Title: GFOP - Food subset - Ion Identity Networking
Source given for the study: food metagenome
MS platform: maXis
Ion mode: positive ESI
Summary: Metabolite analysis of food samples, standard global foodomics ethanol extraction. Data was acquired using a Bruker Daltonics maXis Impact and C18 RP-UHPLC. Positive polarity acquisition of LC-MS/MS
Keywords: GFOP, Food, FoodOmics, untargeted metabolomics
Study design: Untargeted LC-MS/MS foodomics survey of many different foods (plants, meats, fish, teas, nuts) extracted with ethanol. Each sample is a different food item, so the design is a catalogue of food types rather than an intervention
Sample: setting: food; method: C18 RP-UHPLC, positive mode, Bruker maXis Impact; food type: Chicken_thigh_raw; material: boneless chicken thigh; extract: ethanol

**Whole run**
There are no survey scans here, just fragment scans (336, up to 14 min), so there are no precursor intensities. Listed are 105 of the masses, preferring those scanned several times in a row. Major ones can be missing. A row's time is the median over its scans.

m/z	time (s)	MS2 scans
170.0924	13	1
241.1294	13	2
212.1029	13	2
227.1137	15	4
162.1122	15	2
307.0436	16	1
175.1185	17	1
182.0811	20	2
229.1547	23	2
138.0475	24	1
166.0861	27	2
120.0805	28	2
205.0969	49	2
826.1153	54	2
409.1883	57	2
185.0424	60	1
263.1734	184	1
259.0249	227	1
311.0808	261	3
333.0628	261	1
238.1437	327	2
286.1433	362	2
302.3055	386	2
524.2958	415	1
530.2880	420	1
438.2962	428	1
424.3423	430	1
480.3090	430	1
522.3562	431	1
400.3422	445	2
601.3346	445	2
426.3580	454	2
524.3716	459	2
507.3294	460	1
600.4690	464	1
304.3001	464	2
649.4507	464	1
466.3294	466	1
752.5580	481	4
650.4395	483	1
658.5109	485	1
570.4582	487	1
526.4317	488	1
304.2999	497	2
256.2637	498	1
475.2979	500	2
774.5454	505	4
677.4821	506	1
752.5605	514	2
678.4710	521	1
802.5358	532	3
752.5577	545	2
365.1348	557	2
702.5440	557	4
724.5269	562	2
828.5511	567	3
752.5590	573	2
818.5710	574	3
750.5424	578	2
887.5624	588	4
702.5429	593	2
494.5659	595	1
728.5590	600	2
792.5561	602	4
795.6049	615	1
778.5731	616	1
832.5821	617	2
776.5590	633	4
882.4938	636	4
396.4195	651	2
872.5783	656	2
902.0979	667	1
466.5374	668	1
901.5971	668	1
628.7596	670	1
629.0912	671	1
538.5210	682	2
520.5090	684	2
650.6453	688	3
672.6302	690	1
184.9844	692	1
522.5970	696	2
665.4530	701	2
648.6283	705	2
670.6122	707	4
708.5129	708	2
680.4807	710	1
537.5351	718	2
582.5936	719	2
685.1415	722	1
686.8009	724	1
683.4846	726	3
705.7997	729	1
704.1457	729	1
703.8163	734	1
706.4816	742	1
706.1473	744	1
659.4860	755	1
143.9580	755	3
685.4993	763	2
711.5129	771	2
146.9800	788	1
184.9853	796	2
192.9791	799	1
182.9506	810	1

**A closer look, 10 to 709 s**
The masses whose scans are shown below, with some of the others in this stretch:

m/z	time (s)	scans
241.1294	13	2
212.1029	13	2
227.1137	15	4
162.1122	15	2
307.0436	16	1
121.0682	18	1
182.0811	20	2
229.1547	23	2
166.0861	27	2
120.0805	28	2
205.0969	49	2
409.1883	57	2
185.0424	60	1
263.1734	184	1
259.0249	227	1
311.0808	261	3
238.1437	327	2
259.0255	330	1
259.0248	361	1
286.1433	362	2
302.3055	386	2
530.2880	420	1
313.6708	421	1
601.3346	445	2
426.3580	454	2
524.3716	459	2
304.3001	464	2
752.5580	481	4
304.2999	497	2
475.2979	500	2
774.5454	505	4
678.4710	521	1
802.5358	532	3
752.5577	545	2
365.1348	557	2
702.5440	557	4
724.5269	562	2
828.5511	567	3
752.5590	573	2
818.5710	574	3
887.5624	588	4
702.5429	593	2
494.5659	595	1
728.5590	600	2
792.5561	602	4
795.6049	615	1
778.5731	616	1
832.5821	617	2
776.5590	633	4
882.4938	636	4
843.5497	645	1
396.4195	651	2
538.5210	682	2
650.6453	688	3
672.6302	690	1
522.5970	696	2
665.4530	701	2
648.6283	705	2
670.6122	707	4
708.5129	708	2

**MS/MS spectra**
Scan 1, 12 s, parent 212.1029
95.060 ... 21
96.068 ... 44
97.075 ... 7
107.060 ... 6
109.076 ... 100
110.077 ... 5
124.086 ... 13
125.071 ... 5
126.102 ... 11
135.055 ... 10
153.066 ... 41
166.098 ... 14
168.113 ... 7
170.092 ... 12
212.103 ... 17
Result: Likely N-Acetyl-3-methylhistidine, CC(=O)NC(Cc1cncn1C)C(=O)O (C9H13N3O3, [M+H]+). Class: Carboxylic acids and derivatives.
Fragment ions:
m/z 95.060 C5H7N2+
m/z 97.075 C5H9N2+
m/z 107.060 C6H7N2+
m/z 109.076 C6H9N2+
m/z 124.086 C6H10N3+ loss of C3H4O3
m/z 125.071 C6H9N2O+ loss of C3H5NO2
m/z 126.102 C6H12N3+ loss of C3H2O3
m/z 135.055 C7H7N2O+ loss of C2H7NO2
m/z 153.066 C7H9N2O2+ loss of C2H5NO
m/z 166.098 C8H12N3O+ loss of CH2O2
m/z 168.113 C8H14N3O+ loss of CO2
m/z 170.092 C7H12N3O2+ loss of C2H2O
m/z 212.103 C9H14N3O3+ precursor
Chance of each structure for C9H13N3O3 [M+H]+:
N-Acetyl-3-methylhistidine, CC(=O)NC(Cc1cncn1C)C(=O)O 0.78
N-Acetyl-1-methyl-histidine, CC(=O)NC(Cc1cn(C)cn1)C(=O)O 0.03
not listed 0.19

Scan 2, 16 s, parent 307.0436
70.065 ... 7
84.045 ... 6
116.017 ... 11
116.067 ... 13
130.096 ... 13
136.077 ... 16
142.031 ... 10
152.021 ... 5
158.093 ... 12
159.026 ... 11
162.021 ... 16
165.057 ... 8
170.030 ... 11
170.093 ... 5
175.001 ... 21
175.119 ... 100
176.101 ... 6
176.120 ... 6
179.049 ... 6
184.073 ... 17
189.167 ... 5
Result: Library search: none. No formula scored well. Losses from the precursor: C5H8O4 to 175.001. Small ions: 84.045 C4H6NO+, 70.065 C4H8N+.

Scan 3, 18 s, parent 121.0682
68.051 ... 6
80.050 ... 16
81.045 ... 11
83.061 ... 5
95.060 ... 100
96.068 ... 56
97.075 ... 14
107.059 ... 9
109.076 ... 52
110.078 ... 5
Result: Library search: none. No formula scored well.

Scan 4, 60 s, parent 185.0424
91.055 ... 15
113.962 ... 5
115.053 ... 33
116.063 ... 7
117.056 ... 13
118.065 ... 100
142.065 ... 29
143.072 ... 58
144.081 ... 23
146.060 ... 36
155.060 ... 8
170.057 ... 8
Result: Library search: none. No formula scored well.

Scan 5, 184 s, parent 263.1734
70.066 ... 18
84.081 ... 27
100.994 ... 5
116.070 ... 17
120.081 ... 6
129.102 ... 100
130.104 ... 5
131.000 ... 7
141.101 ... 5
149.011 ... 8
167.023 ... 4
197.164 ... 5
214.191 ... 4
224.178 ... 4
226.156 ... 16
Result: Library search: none. Tentative formulas, best first: C15H23N2O2+, score 0.26. Small ions: 116.070 C5H10NO2+, 84.081 C5H10N+, 70.066 C4H8N+.

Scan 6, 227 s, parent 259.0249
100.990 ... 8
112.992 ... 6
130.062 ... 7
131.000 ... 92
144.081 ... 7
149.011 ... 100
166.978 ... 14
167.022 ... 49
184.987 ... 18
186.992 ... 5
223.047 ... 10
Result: Reads as metal adduct ion.

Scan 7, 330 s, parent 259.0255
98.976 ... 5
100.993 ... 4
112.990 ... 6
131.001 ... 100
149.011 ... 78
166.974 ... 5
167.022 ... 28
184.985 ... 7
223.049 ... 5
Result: Reads as metal adduct ion.

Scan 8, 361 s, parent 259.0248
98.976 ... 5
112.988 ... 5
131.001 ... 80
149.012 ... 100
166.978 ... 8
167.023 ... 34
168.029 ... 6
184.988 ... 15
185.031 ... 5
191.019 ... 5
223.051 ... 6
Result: Reads as metal adduct ion.

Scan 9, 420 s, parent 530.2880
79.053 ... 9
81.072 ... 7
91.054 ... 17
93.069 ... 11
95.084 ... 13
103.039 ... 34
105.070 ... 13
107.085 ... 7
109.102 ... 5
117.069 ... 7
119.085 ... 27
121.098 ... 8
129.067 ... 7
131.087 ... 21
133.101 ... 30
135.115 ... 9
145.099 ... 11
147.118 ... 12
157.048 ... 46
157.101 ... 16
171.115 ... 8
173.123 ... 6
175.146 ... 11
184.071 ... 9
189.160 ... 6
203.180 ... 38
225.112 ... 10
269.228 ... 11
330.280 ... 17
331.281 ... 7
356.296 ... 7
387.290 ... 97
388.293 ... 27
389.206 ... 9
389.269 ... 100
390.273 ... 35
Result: Best ion formula, uncertain: C26H45NO8P+.
Fragment ions:
m/z 79.053 C6H7+
m/z 91.054 C7H7+
m/z 93.069 C7H9+
m/z 103.039 C4H7O3+
m/z 105.070 C8H9+
m/z 107.085 C8H11+
m/z 109.102 C8H13+
m/z 117.069 C9H9+
m/z 119.085 C9H11+
m/z 133.101 C10H13+
m/z 157.048 C7H9O4+
m/z 157.101 C12H13+
m/z 171.115 C13H15+
m/z 203.180 C15H23+
m/z 225.112 C12H17O4+
m/z 269.228 C20H29+
m/z 330.280 C22H36NO+
m/z 356.296 C24H38NO+
m/z 387.290 C25H39O3+
m/z 389.206 C19H34O6P+
m/z 389.269 C24H37O4+

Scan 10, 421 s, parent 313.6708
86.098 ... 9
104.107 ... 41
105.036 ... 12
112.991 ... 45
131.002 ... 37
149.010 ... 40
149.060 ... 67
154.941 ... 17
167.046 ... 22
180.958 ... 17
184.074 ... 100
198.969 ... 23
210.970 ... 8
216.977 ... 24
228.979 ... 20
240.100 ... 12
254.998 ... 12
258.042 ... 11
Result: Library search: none. No formula scored well. Small ions: 104.107 C5H14NO+, 86.098 C5H12N+.

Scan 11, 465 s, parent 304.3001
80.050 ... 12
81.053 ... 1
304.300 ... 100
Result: [M]+ of C21H38N: Cetylpyridinium, CCCCCCCCCCCCCCCC[n+]1ccccc1, or an isomer much like it. Class: Pyridines and derivatives.
Fragment ions:
m/z 80.050 C5H6N+
m/z 304.300 C21H38N+ precursor

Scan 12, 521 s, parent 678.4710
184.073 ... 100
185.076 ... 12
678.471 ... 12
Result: Likely the lipid PC 27:1;O (C35H68NO9P, [M+H]+).
Fragment ions:
m/z 184.073 C5H15NO4P+
m/z 678.471 C35H69NO9P+ precursor

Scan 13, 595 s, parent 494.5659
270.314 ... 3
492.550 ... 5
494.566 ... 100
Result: Composition C34H72N+; not identified further. This scan alone may not settle the call.

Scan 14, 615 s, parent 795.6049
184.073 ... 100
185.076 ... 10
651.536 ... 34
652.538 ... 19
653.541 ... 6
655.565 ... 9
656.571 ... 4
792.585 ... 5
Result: Tentatively the lipid PC O-38:5 (C46H84NO7P, [M+H]+). What was isolated is the M+1 isotope of that ion.

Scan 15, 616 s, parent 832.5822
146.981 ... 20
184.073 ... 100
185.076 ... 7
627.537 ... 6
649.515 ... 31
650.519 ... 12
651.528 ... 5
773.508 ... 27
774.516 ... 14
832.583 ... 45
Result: Best ion formula, uncertain: C46H84NNaO8P+.
Fragment ions:
m/z 146.981 C2H5NaO4P+
m/z 773.508 C43H75NaO8P+ loss of C3H9N
m/z 832.583 C46H84NNaO8P+ precursor

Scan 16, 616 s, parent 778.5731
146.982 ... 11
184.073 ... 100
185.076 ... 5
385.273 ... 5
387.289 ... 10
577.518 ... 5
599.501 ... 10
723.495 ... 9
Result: Ion C45H81NO7P+, likely [M+H]+ of C45H80NO7P; structure open.
Fragment ions:
m/z 184.073 C5H15NO4P+
m/z 387.289 C25H39O3+
m/z 577.518 C37H69O4+
m/z 599.501 C39H67O4+

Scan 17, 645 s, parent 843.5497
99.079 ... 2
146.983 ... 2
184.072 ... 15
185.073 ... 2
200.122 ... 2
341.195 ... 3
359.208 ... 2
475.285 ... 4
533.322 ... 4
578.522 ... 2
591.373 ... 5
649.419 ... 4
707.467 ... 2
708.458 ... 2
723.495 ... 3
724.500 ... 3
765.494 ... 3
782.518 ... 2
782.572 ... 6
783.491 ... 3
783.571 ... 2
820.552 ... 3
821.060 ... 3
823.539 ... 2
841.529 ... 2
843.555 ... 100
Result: Best ion formula, uncertain: C44H80N2O11P+.
Fragment ions:
m/z 99.079 C6H11O+
m/z 184.072 C5H15NO4P+
m/z 341.195 C18H29O6+
m/z 578.522 C33H73NO4P+
m/z 708.458 C39H67NO8P+
m/z 783.491 C41H72N2O10P+ loss of C3H8O
m/z 843.555 C44H80N2O11P+ precursor

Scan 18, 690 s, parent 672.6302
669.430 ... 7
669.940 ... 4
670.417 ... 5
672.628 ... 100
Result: Composition C42H83NNaO3+; not identified further. Another ion of the same compound would help confirm this.

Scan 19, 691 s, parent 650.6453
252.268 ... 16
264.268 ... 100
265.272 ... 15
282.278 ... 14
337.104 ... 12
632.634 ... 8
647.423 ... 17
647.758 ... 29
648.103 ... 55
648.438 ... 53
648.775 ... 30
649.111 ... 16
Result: Level 3: Cer 18:1;O2/24:0 | C42H83NO3 | [M+H]+.
Fragment ions:
m/z 252.268 C17H34N+
m/z 264.268 C18H34N+
m/z 282.278 C18H36NO+
m/z 632.634 C42H82NO2+ loss of H2O

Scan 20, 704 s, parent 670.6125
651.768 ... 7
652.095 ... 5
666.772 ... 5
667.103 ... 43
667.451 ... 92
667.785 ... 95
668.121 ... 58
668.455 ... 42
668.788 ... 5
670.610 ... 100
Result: Composition C42H81NNaO3+; not identified further. Another ion of the same compound would help confirm this. Much of the strong signal is not assigned to this ion.

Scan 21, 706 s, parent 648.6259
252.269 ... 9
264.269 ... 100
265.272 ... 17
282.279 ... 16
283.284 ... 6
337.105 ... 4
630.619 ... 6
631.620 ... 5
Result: Cer 18:1;O2/24:1, C42H81NO3, [M+H]+; ceramide by its class-specific fragments.
Fragment ions:
m/z 252.269 C17H34N+
m/z 264.269 C18H34N+
m/z 282.279 C18H36NO+
m/z 630.619 C42H80NO2+ loss of H2O

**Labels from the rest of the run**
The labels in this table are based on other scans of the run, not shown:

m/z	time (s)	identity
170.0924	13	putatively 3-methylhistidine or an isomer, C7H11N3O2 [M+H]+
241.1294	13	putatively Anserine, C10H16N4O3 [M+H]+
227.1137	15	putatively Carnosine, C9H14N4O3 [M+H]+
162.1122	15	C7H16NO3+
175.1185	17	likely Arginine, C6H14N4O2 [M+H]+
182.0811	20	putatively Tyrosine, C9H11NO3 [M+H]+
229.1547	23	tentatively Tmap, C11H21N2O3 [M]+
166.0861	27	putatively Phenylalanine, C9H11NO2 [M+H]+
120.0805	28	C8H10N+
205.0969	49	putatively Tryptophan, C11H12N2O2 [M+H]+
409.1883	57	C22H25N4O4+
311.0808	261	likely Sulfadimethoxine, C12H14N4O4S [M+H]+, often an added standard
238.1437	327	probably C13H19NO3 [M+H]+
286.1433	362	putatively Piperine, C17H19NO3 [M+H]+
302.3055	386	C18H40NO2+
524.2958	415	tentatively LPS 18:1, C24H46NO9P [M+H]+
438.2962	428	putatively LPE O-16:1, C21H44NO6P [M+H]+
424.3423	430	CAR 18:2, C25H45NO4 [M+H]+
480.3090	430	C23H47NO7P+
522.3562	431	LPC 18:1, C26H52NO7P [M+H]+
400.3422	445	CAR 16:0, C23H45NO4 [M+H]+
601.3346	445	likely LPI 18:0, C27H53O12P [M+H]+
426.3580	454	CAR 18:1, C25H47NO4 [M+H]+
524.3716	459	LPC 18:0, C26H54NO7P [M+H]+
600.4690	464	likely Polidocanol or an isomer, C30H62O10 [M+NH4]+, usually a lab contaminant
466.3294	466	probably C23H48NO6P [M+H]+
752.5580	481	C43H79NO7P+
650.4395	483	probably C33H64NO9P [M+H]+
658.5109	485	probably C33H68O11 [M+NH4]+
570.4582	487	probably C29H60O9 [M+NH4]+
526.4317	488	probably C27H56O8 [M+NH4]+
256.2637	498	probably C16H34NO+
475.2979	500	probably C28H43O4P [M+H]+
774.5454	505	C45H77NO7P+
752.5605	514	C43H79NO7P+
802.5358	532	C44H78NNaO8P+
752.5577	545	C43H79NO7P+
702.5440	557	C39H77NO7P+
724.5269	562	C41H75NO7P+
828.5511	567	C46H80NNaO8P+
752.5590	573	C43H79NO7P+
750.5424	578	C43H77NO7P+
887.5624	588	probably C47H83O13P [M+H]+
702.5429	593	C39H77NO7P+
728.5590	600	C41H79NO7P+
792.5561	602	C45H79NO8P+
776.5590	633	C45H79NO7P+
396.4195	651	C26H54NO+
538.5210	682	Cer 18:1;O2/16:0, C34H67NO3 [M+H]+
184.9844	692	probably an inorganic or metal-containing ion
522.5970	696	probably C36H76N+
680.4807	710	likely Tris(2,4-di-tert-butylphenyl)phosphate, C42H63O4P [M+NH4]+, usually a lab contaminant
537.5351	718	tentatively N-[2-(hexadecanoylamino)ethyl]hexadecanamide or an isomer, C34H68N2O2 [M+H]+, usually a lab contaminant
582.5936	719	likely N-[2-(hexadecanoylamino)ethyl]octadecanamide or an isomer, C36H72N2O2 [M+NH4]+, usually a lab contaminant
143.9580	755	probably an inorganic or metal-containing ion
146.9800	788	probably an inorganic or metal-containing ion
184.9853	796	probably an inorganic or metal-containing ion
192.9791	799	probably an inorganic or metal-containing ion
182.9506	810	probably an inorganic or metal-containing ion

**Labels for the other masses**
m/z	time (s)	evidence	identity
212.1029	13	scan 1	likely N-Acetyl-3-methylhistidine, C9H13N3O3 [M+H]+
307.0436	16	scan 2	unknown
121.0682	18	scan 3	unknown
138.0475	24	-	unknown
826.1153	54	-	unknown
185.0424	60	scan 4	unknown
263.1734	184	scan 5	unknown
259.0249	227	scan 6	probably a metal adduct ion
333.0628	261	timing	probably [M+Na]+ of the molecule that gives 311.0808 (likely Sulfadimethoxine), often an added standard
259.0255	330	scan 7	probably a metal adduct ion
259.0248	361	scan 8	probably a metal adduct ion
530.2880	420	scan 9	tentatively C26H45NO8P+
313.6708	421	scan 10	unknown
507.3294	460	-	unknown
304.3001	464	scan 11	Cetylpyridinium or an isomer, C21H38N [M]+, usually a lab contaminant
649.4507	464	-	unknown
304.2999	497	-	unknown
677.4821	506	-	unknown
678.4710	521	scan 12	likely PC 27:1;O, C35H68NO9P [M+H]+
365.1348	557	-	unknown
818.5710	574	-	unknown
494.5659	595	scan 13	probably C34H72N+
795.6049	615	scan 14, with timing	probably [M+NH4]+ of the molecule that gives 778.5731 (C45H80NO7P)
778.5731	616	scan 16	probably C45H80NO7P [M+H]+
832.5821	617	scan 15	tentatively C46H84NNaO8P+
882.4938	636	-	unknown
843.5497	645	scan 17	tentatively C44H80N2O11P+
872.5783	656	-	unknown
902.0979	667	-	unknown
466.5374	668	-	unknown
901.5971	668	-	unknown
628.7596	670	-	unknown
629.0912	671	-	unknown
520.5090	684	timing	probably [M+H-H2O]+ of the molecule that gives 538.5210 (Cer 18:1;O2/16:0)
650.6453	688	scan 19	Cer 18:1;O2/24:0, C42H83NO3 [M+H]+
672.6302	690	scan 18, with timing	probably [M+Na]+ of the molecule that gives 650.6453 (Cer 18:1;O2/24:0)
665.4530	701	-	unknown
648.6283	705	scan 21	Cer 18:1;O2/24:1, C42H81NO3 [M+H]+
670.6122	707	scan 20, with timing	probably [M+Na]+ of the molecule that gives 648.6283 (Cer 18:1;O2/24:1)
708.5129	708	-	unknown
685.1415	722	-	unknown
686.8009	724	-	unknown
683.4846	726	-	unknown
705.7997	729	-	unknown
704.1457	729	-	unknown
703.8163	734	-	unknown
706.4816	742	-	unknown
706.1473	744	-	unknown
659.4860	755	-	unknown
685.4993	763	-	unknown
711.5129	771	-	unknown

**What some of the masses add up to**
- At 261 s, 2 masses probably come from one molecule, likely Sulfadimethoxine (C12H14N4O4S), often an added standard: 311.0808 [M+H]+ and 333.0628 [M+Na]+.
- At 616 s, 2 masses probably come from one molecule, C45H80NO7P: 778.5731 [M+H]+ and 795.6049 [M+NH4]+.
- At 682 s, 2 masses probably come from one molecule, Cer 18:1;O2/16:0 (C34H67NO3): 538.5210 [M+H]+ and 520.5090 [M+H-H2O]+.
- At 688 s, 2 masses probably come from one molecule, Cer 18:1;O2/24:0 (C42H83NO3): 650.6453 [M+H]+ and 672.6302 [M+Na]+.
- At 705 s, 2 masses probably come from one molecule, Cer 18:1;O2/24:1 (C42H81NO3): 648.6283 [M+H]+ and 670.6122 [M+Na]+.